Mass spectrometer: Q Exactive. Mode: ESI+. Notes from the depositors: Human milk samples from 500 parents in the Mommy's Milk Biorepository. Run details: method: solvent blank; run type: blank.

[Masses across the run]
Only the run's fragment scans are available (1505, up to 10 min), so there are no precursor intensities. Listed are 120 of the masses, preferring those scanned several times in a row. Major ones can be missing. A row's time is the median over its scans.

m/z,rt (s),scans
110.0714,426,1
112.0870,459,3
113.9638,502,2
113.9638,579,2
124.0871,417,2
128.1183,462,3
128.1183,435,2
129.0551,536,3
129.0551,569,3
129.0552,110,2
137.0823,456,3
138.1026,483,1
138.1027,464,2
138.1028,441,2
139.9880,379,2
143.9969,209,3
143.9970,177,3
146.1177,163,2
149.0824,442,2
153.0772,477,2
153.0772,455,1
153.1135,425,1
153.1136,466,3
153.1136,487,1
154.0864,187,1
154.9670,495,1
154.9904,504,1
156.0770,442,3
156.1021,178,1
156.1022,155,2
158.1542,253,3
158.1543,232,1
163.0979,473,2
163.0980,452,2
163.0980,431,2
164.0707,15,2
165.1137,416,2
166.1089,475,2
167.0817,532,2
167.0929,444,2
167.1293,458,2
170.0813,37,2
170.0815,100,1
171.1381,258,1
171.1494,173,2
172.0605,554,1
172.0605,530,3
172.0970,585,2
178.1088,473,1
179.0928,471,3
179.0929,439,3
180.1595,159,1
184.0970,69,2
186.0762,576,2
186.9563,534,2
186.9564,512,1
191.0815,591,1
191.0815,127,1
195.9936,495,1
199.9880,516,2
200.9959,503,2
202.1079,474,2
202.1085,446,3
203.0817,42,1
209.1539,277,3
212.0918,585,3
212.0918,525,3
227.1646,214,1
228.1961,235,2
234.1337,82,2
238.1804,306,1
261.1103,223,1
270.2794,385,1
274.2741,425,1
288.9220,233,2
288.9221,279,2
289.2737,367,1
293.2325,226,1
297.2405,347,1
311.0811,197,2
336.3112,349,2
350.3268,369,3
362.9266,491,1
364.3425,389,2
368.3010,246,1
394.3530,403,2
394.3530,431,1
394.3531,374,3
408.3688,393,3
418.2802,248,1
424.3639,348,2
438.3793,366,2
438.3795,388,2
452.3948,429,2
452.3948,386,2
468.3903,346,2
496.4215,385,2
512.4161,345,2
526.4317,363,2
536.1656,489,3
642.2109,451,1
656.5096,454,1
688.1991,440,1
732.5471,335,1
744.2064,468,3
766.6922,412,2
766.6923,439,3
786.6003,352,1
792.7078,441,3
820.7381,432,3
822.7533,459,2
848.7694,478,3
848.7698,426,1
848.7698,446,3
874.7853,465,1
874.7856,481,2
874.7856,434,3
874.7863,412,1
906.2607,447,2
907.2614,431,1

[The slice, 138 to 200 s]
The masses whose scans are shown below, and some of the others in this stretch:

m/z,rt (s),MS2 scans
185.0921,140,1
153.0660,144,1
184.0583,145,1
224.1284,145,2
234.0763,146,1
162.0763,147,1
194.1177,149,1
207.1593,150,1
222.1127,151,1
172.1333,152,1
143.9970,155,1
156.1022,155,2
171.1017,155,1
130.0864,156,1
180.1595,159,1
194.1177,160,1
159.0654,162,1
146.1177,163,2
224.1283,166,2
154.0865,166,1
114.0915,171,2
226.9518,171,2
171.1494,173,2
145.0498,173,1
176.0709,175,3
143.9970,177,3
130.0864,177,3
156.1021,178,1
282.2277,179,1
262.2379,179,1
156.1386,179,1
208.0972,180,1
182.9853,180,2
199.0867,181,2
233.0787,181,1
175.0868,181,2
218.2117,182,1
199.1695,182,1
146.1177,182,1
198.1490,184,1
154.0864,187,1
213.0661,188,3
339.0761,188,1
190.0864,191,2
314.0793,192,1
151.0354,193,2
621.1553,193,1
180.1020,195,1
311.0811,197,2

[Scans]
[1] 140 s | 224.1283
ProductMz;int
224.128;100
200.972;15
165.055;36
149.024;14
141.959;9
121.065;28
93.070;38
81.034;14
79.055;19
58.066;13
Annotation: Composition C12H18NO3+; not identified further.
Peaks:
224.128 C12H18NO3+ precursor
165.055 C9H9O3+ loss of C3H9N
121.065 C8H9O+ loss of C4H9NO2
93.070 C7H9+ loss of C5H9NO3
81.034 C5H5O+ loss of C7H13NO2
79.055 C6H7+ loss of C6H11NO3
58.066 C3H8N+ loss of C9H10O3

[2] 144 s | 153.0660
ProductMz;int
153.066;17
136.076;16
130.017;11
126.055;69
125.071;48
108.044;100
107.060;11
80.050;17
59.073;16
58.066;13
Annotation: C7H9N2O2+; most likely C7H8N2O2 as [M+H]+. No structure assigned.
Peaks:
153.066 C7H9N2O2+ precursor
126.055 C6H8NO2+ loss of HCN
125.071 C6H9N2O+ loss of CO
108.044 C6H6NO+ loss of CH3NO
107.060 C6H7N2+ loss of CH2O2
80.050 C5H6N+ loss of C2H3NO2

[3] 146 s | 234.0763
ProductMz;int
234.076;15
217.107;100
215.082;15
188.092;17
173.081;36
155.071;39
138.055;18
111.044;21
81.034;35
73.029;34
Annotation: Tentative composition C12H12NO4+. This spectrum alone may not be enough to confirm it.

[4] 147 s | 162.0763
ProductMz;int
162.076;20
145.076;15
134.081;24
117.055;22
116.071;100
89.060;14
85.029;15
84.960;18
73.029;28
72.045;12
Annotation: Composition C6H12NO4+; not identified further.
Peaks:
162.076 C6H12NO4+ precursor
134.081 C5H12NO3+ loss of CO
117.055 C5H9O3+ loss of CH3NO
116.071 C5H10NO2+ loss of CH2O2
89.060 C4H9O2+ loss of C2H3NO2
85.029 C4H5O2+ loss of C2H7NO2
73.029 C3H5O2+ loss of C3H7NO2
72.045 C3H6NO+ loss of C3H6O3

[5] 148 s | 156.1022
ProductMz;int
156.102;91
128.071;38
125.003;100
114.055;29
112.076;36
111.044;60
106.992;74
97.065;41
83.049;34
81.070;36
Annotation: C8H14NO2+; most likely C8H13NO2 as [M+H]+. No structure assigned.
Peaks:
156.102 C8H14NO2+ precursor
128.071 C6H10NO2+ loss of C2H4
114.055 C5H8NO2+ loss of C3H6
112.076 C6H10NO+ loss of C2H4O
111.044 C6H7O2+ loss of C2H7N
97.065 C6H9O+ loss of C2H5NO
83.049 C5H7O+ loss of C3H7NO
81.070 C6H9+ loss of C2H5NO2

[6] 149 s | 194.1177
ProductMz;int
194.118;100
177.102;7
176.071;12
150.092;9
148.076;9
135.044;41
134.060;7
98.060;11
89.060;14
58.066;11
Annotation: Composition C11H16NO2+; not identified further.
Chance of each structure:
(3-carboxyphenyl)methyl-trimethylazanium, C[N+](C)(C)Cc1cccc(C(=O)O)c1 as [M]+, p=0.21
(4-carboxyphenyl)methyl-trimethylazanium, C[N+](C)(C)Cc1ccc(C(=O)O)cc1 as [M]+, p=0.15
1,3-Benzodioxolylbutanamine, CCC(N)Cc1ccc2c(c1)OCO2 as [M+H]+, p=0.08
C[N+](C)(C)Cc1ccc2c(c1)OCO2 as [M]+ (in silico), p=0.03
none of these, p=0.53
Peaks:
194.118 C11H16NO2+ precursor
150.092 C9H12NO+ loss of C2H4O
148.076 C9H10NO+ loss of C2H6O
135.044 C8H7O2+ loss of C3H9N
134.060 C8H8NO+ loss of C3H8O
98.060 C5H8NO+ loss of C6H8O
58.066 C3H8N+ loss of C8H8O2

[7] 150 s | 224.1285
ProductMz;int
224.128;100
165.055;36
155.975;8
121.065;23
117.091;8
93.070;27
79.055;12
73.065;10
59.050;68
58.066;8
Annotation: Composition C12H18NO3+; not identified further.
Peaks:
224.128 C12H18NO3+ precursor
165.055 C9H9O3+ loss of C3H9N
121.065 C8H9O+ loss of C4H9NO2
117.091 C6H13O2+ loss of C6H5NO
93.070 C7H9+ loss of C5H9NO3
79.055 C6H7+ loss of C6H11NO3
73.065 C4H9O+ loss of C8H9NO2
59.050 C3H7O+ loss of C9H11NO2
58.066 C3H8N+ loss of C9H10O3

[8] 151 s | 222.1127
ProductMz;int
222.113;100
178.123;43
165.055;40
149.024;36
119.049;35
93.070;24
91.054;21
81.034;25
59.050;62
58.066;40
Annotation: Composition C12H16NO3+; not identified further.
Peaks:
222.113 C12H16NO3+ precursor
178.123 C11H16NO+ loss of CO2
165.055 C9H9O3+ loss of C3H7N
149.024 C8H5O3+ loss of C4H11N
119.049 C8H7O+ loss of C4H9NO2
93.070 C7H9+ loss of C5H7NO3
91.054 C7H7+ loss of C5H9NO3
81.034 C5H5O+ loss of C7H11NO2
59.050 C3H7O+ loss of C9H9NO2
58.066 C3H8N+ loss of C9H8O3

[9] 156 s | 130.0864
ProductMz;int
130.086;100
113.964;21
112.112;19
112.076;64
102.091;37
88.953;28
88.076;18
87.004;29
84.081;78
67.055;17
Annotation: C6H12NO2+; most likely C6H11NO2 as [M+H]+. No structure assigned.
Peaks:
130.086 C6H12NO2+ precursor
112.076 C6H10NO+ loss of H2O
102.091 C5H12NO+ loss of CO
88.076 C4H10NO+ loss of C2H2O
84.081 C5H10N+ loss of CH2O2
67.055 C5H7+ loss of CH5NO2

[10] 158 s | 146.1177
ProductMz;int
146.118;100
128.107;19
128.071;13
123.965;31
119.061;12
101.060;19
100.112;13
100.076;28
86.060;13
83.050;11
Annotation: Composition C7H16NO2+; not identified further.
Peaks:
146.118 C7H16NO2+ precursor
128.107 C7H14NO+ loss of H2O
101.060 C5H9O2+ loss of C2H7N
100.112 C6H14N+ loss of CH2O2
100.076 C5H10NO+ loss of C2H6O
86.060 C4H8NO+ loss of C3H8O
83.050 C5H7O+

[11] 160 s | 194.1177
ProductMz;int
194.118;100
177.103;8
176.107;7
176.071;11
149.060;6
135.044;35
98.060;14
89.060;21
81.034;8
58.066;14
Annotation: Composition C11H16NO2+; not identified further.
Chance of each structure:
(3-carboxyphenyl)methyl-trimethylazanium, C[N+](C)(C)Cc1cccc(C(=O)O)c1 as [M]+, p=0.22
(4-carboxyphenyl)methyl-trimethylazanium, C[N+](C)(C)Cc1ccc(C(=O)O)cc1 as [M]+, p=0.15
1,3-Benzodioxolylbutanamine, CCC(N)Cc1ccc2c(c1)OCO2 as [M+H]+, p=0.08
C[N+](C)(C)Cc1ccc2c(c1)OCO2 as [M]+ (in silico), p=0.03
none of these, p=0.52
Peaks:
194.118 C11H16NO2+ precursor
176.107 C11H14NO+ loss of H2O
149.060 C9H9O2+ loss of C2H7N
135.044 C8H7O2+ loss of C3H9N
98.060 C5H8NO+ loss of C6H8O
81.034 C5H5O+ loss of C6H11NO
58.066 C3H8N+ loss of C8H8O2

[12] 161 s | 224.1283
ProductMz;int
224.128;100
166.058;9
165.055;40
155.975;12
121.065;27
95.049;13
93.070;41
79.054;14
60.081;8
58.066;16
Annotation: Composition C12H18NO3+; not identified further.
Peaks:
224.128 C12H18NO3+ precursor
165.055 C9H9O3+ loss of C3H9N
121.065 C8H9O+ loss of C4H9NO2
95.049 C6H7O+ loss of C6H11NO2
93.070 C7H9+ loss of C5H9NO3
79.054 C6H7+ loss of C6H11NO3
60.081 C3H10N+ loss of C9H8O3
58.066 C3H8N+ loss of C9H10O3

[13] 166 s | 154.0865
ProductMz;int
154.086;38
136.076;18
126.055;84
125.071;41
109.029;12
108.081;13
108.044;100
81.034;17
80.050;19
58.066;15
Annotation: Composition C8H12NO2+; not identified further.
Peaks:
154.086 C8H12NO2+ precursor
136.076 C8H10NO+ loss of H2O
126.055 C6H8NO2+ loss of C2H4
109.029 C6H5O2+ loss of C2H7N
108.081 C7H10N+ loss of CH2O2
108.044 C6H6NO+ loss of C2H6O
81.034 C5H5O+ loss of C3H7NO
80.050 C5H6N+ loss of C3H6O2
58.066 C3H8N+ loss of C5H4O2

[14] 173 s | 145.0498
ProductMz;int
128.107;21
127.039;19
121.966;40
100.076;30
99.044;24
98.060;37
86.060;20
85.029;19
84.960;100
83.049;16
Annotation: Losses from the precursor: H2O to 127.039, CH2O2 to 99.044, C2H4O2 to 85.029. Small ions: 127.039 C6H7O3+, 99.044 C5H7O2+, 85.029 C4H5O2+, 83.049 C5H7O+.

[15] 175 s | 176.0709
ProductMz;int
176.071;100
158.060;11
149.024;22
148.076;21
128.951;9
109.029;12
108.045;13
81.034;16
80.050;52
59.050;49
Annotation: C10H10NO2+; most likely C10H9NO2 as [M+H]+. No structure assigned.

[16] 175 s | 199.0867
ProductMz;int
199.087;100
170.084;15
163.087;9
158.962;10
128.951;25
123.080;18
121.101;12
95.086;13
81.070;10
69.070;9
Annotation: Tentative composition C12H11N2O+. This scan alone may not settle the call.

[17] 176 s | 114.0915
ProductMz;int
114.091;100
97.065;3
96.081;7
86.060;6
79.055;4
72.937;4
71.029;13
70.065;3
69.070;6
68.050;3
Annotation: C6H12NO+; most likely C6H11NO as [M+H]+. No structure assigned.
Chance of each structure for C6H11NO [M+H]+:
Caprolactam, OC1=NCCCCC1, p=0.13
3-iminohexan-2-one, CCCC(=N)C(C)=O, p=0.05
none of these, p=0.82
Peaks:
114.091 C6H12NO+ precursor
97.065 C6H9O+ loss of NH3
96.081 C6H10N+ loss of H2O
86.060 C4H8NO+ loss of C2H4
79.055 C6H7+ loss of H2O + NH3
70.065 C4H8N+ loss of C2H4O
69.070 C5H9+ loss of CH3NO
68.050 C4H6N+ loss of C2H6O

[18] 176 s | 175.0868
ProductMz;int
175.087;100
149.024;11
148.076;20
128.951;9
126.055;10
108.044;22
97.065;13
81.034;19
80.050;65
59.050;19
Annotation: C10H11N2O+; most likely C10H10N2O as [M+H]+. No structure assigned.
Chance of each structure for C10H10N2O [M+H]+:
5-(1H-pyrrol-2-ylmethyl)-1H-pyrrole-2-carbaldehyde, O=Cc1ccc(Cc2ccc[nH]2)[nH]1, p=0.32
1,2-bis(1H-pyrrol-2-yl)ethanone, O=C(Cc1ccc[nH]1)c1ccc[nH]1, p=0.05
none of these, p=0.63
Peaks:
175.087 C10H11N2O+ precursor
148.076 C9H10NO+ loss of HCN
108.044 C6H6NO+ loss of C4H5N
97.065 C6H9O+ loss of C4H2N2
81.034 C5H5O+ loss of C5H6N2
80.050 C5H6N+ loss of C5H5NO
59.050 C3H7O+ loss of C7H4N2

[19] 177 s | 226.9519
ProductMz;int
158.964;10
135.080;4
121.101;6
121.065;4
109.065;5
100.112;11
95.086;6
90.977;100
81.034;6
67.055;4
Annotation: Reads as salt cluster ion.

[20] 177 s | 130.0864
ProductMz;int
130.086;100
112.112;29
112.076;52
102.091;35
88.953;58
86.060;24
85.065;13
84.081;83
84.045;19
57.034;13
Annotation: C6H12NO2+; most likely C6H11NO2 as [M+H]+. No structure assigned.
Peaks:
130.086 C6H12NO2+ precursor
112.076 C6H10NO+ loss of H2O
102.091 C5H12NO+ loss of CO
86.060 C4H8NO+ loss of C2H4O
85.065 C5H9O+ loss of CH3NO
84.081 C5H10N+ loss of CH2O2
84.045 C4H6NO+ loss of C2H6O
57.034 C3H5O+ loss of C3H7NO

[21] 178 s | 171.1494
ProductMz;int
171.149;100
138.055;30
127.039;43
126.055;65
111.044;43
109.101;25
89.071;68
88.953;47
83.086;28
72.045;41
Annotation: C9H19N2O+; most likely C9H18N2O as [M+H]+. No structure assigned.

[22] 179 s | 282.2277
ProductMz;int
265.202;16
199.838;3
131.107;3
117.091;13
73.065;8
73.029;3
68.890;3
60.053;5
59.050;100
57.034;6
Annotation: C13H32NO5+; most likely C13H28O5 as [M+NH4]+. No structure assigned. Class: Organooxygen compounds.
Chance of each structure for C13H28O5 [M+NH4]+:
3-[3-[3-(3-methoxypropoxy)propoxy]propoxy]propan-1-ol, COCCCOCCCOCCCOCCCO, p=0.10
COCC(C)OCC(C)OCC(C)OCC(C)O, p=0.06
none of these, p=0.84
Peaks:
265.202 C13H29O5+ loss of NH3
117.091 C6H13O2+
73.065 C4H9O+
59.050 C3H7O+
57.034 C3H5O+

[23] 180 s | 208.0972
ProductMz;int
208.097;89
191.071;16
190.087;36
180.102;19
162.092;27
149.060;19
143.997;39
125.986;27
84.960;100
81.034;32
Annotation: Tentative composition C11H14NO3+. This scan alone may not settle the call.
Peaks:
208.097 C11H14NO3+ precursor
191.071 C11H11O3+ loss of NH3
190.087 C11H12NO2+ loss of H2O
180.102 C10H14NO2+ loss of CO
162.092 C10H12NO+ loss of CH2O2
149.060 C9H9O2+ loss of C2H5NO
81.034 C5H5O+ loss of C6H9NO2

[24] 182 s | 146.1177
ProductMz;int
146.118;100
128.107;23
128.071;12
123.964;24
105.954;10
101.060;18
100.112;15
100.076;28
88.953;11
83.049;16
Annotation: Composition C7H16NO2+; not identified further.
Peaks:
146.118 C7H16NO2+ precursor
128.107 C7H14NO+ loss of H2O
101.060 C5H9O2+ loss of C2H7N
100.112 C6H14N+ loss of CH2O2
100.076 C5H10NO+ loss of C2H6O
83.049 C5H7O+

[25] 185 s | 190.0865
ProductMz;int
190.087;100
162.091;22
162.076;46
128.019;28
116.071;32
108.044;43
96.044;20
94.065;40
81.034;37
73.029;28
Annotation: Tentative composition C11H12NO2+.
Peaks:
190.087 C11H12NO2+ precursor
162.091 C10H12NO+ loss of CO
108.044 C6H6NO+ loss of C5H6O
96.044 C5H6NO+ loss of C6H6O
94.065 C6H8N+ loss of C5H4O2
81.034 C5H5O+ loss of C6H7NO
73.029 C3H5O2+ loss of C8H7N

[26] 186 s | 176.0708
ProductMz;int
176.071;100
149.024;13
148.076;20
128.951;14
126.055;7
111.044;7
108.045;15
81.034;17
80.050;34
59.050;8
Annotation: Tentative composition C10H10NO2+.
Peaks:
176.071 C10H10NO2+ precursor
148.076 C9H10NO+ loss of CO
126.055 C6H8NO2+ loss of C4H2
111.044 C6H7O2+ loss of C4H3N
108.045 C6H6NO+ loss of C4H4O
81.034 C5H5O+ loss of C5H5NO
80.050 C5H6N+ loss of C5H4O2

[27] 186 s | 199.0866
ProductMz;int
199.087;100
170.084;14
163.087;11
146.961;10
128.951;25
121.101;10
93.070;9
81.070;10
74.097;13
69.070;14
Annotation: Tentative composition C12H11N2O+. This scan alone may not settle the call.

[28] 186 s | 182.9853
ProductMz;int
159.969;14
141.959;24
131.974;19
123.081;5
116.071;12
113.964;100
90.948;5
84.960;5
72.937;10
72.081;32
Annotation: Likely iron adduct ion: FeC5H7N2O2+.

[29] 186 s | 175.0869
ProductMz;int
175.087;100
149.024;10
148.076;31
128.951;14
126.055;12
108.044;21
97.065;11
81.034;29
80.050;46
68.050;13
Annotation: Tentative composition C10H11N2O+.
Peaks:
175.087 C10H11N2O+ precursor
148.076 C9H10NO+ loss of HCN
108.044 C6H6NO+ loss of C4H5N
97.065 C6H9O+ loss of C4H2N2
81.034 C5H5O+ loss of C5H6N2
80.050 C5H6N+ loss of C5H5NO
68.050 C4H6N+ loss of C6H5NO

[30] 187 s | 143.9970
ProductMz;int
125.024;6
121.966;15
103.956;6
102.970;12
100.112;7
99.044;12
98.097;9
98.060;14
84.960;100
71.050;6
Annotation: Reads as inorganic or metal-containing ion. This scan alone may not settle the call.

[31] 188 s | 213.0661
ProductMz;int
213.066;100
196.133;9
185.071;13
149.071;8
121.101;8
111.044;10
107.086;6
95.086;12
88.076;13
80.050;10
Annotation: Tentative composition C12H9N2O2+.

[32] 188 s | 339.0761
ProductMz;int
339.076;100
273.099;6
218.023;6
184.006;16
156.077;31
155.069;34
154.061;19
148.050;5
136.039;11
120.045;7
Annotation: C13H15N4O5S+; most likely C13H14N4O5S as [M+H]+. No structure assigned. Class: Benzene and substituted derivatives.
Chance of each structure for C13H14N4O5S [M+H]+:
COc1cc(NS(=O)(=O)c2ccc(NC=O)cc2)nc(OC)n1, p=0.49
COc1cc(OC)nc(NS(=O)(=O)c2ccc(NC=O)cc2)n1 (in silico), p=0.06
none of these, p=0.45
Peaks:
339.076 C13H15N4O5S+ precursor
273.099 C13H13N4O3+ loss of H2O2S
218.023 C6H8N3O4S+ loss of C7H7NO
184.006 C7H6NO3S+ loss of C6H9N3O2
156.077 C6H10N3O2+ loss of C7H5NO3S
155.069 C6H9N3O2+•
154.061 C6H8N3O2+ loss of C7H7NO3S
148.050 C7H6N3O+ loss of C6H9NO4S
136.039 C7H6NO2+
120.045 C7H6NO+

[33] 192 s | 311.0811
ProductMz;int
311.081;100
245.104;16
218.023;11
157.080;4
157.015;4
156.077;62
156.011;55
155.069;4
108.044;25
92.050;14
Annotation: Neutral formula C12H14N4O4S ([M+H]+); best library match Sulfadimethoxine, SMILES N(c1cc(OC)nc(OC)n1)S(=O)(=O)c1ccc(N)cc1. The isomer Sulfadoxine (COc1ncnc(NS(=O)(=O)c2ccc(N)cc2)c1OC) fits about as well. Compound class: Benzene and substituted derivatives.
Peaks:
311.081 C12H15N4O4S+ precursor
245.104 C12H13N4O2+ loss of H2O2S
218.023 C6H8N3O4S+ loss of C6H7N
156.077 C6H10N3O2+ loss of C6H5NO2S
156.011 C6H6NO2S+ loss of C6H9N3O2
108.044 C6H6NO+
92.050 C6H6N+

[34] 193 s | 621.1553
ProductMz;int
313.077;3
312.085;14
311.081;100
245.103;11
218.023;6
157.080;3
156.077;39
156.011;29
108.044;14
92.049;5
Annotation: Comes out with scan 33, and the two masses fit one molecule, C12H14N4O4S, as [M+H]+ there and [2M+H]+ here. The ion is then C24H29N8O8S2+.
Peaks:
156.077 C6H10N3O2+
156.011 C6H6NO2S+
108.044 C6H6NO+
92.049 C6H6N+

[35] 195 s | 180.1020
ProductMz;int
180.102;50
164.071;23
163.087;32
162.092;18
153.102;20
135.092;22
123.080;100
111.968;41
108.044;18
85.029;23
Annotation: C10H14NO2+; most likely C10H13NO2 as [M+H]+. No structure assigned.
Chance of each structure for C10H13NO2 [M+H]+:
Xylylcarb, CNC(=O)Oc1ccc(C)c(C)c1, p=0.06
[(1R)-6-methoxy-2,3-dihydro-1H-isoindol-1-yl]methanol, COc1ccc2c(c1)C(CO)NC2, p=0.04
XMC, CNC(=O)Oc1cc(C)cc(C)c1, p=0.04
none of these, p=0.86
Peaks:
180.102 C10H14NO2+ precursor
164.071 C9H10NO2+ loss of CH4
162.092 C10H12NO+ loss of H2O
123.080 C8H11O+ loss of C2H3NO
108.044 C6H6NO+ loss of C4H8O
85.029 C4H5O2+ loss of C6H9N

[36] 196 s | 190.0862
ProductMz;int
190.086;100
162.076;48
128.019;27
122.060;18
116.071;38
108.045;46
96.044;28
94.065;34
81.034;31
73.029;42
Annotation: Tentative composition C11H12NO2+.
Peaks:
190.086 C11H12NO2+ precursor
122.060 C7H8NO+ loss of C4H4O
108.045 C6H6NO+ loss of C5H6O
96.044 C5H6NO+ loss of C6H6O
94.065 C6H8N+ loss of C5H4O2
81.034 C5H5O+ loss of C6H7NO
73.029 C3H5O2+ loss of C8H7N

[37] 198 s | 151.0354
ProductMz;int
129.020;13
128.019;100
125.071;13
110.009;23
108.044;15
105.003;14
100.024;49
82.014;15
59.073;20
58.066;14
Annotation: Likely magnesium adduct ion: MgC5H7N2O2+. This scan alone may not settle the call.

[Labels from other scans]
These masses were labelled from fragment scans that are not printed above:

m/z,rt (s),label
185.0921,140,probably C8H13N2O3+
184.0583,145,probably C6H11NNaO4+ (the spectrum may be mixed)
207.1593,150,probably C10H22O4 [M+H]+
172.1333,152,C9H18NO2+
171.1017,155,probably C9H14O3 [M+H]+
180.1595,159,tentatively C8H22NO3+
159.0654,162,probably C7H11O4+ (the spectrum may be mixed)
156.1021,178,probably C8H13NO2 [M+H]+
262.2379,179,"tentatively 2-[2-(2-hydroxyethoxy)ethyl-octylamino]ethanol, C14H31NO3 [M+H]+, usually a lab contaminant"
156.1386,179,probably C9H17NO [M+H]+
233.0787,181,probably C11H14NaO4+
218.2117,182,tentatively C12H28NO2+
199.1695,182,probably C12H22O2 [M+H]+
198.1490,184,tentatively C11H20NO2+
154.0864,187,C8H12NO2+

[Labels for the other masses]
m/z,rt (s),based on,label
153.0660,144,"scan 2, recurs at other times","probably C7H8N2O2 [M+H]+ (perhaps background, or a peak's tail)"
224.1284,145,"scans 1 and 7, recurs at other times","C12H18NO3+ (perhaps background, or a peak's tail)"
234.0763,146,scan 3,tentatively C12H12NO4+
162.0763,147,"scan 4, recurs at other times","C6H12NO4+ (perhaps background, or a peak's tail)"
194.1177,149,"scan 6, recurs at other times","C11H16NO2+ (perhaps background, or a peak's tail)"
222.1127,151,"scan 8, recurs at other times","C12H16NO3+ (perhaps background, or a peak's tail)"
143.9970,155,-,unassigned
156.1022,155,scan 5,probably C8H13NO2 [M+H]+
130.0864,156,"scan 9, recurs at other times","probably C6H11NO2 [M+H]+ (perhaps background, or a peak's tail)"
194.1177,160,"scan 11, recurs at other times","C11H16NO2+ (perhaps background, or a peak's tail)"
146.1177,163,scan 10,C7H16NO2+
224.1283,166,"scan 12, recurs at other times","C12H18NO3+ (perhaps background, or a peak's tail)"
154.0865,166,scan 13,C8H12NO2+
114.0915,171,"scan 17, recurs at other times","probably C6H11NO [M+H]+ (perhaps background, or a peak's tail)"
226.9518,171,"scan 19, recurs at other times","probably a salt cluster ion (perhaps background, or a peak's tail)"
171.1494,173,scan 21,probably C9H18N2O [M+H]+
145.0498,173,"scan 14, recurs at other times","unassigned (perhaps background, or a peak's tail)"
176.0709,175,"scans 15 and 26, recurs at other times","probably C10H9NO2 [M+H]+ (perhaps background, or a peak's tail)"
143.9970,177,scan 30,probably an inorganic or metal-containing ion
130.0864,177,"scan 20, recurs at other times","probably C6H11NO2 [M+H]+ (perhaps background, or a peak's tail)"
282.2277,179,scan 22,probably C13H28O5 [M+NH4]+
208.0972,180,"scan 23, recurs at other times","tentatively C11H14NO3+ (perhaps background, or a peak's tail)"
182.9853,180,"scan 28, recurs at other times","probably an iron adduct ion (perhaps background, or a peak's tail)"
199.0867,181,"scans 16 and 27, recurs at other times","tentatively C12H11N2O+ (perhaps background, or a peak's tail)"
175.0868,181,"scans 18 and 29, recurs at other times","probably C10H10N2O [M+H]+ (perhaps background, or a peak's tail)"
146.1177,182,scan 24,C7H16NO2+
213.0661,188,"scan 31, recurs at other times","tentatively C12H9N2O2+ (perhaps background, or a peak's tail)"
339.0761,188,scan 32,probably C13H14N4O5S [M+H]+
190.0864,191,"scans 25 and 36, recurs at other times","tentatively C11H12NO2+ (perhaps background, or a peak's tail)"
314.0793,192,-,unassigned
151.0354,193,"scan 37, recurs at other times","probably a magnesium adduct ion (perhaps background, or a peak's tail)"
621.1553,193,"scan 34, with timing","probably [2M+H]+ of the molecule that gives 311.0811 (putatively Sulfadimethoxine or an isomer), often an added standard"
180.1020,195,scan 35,probably C10H13NO2 [M+H]+
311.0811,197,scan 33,"putatively Sulfadimethoxine or an isomer, C12H14N4O4S [M+H]+, often an added standard"

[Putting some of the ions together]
- At 197 s, 2 masses probably come from one molecule, putatively Sulfadimethoxine or an isomer (C12H14N4O4S), often an added standard: 311.0811 [M+H]+ and 621.1553 [2M+H]+.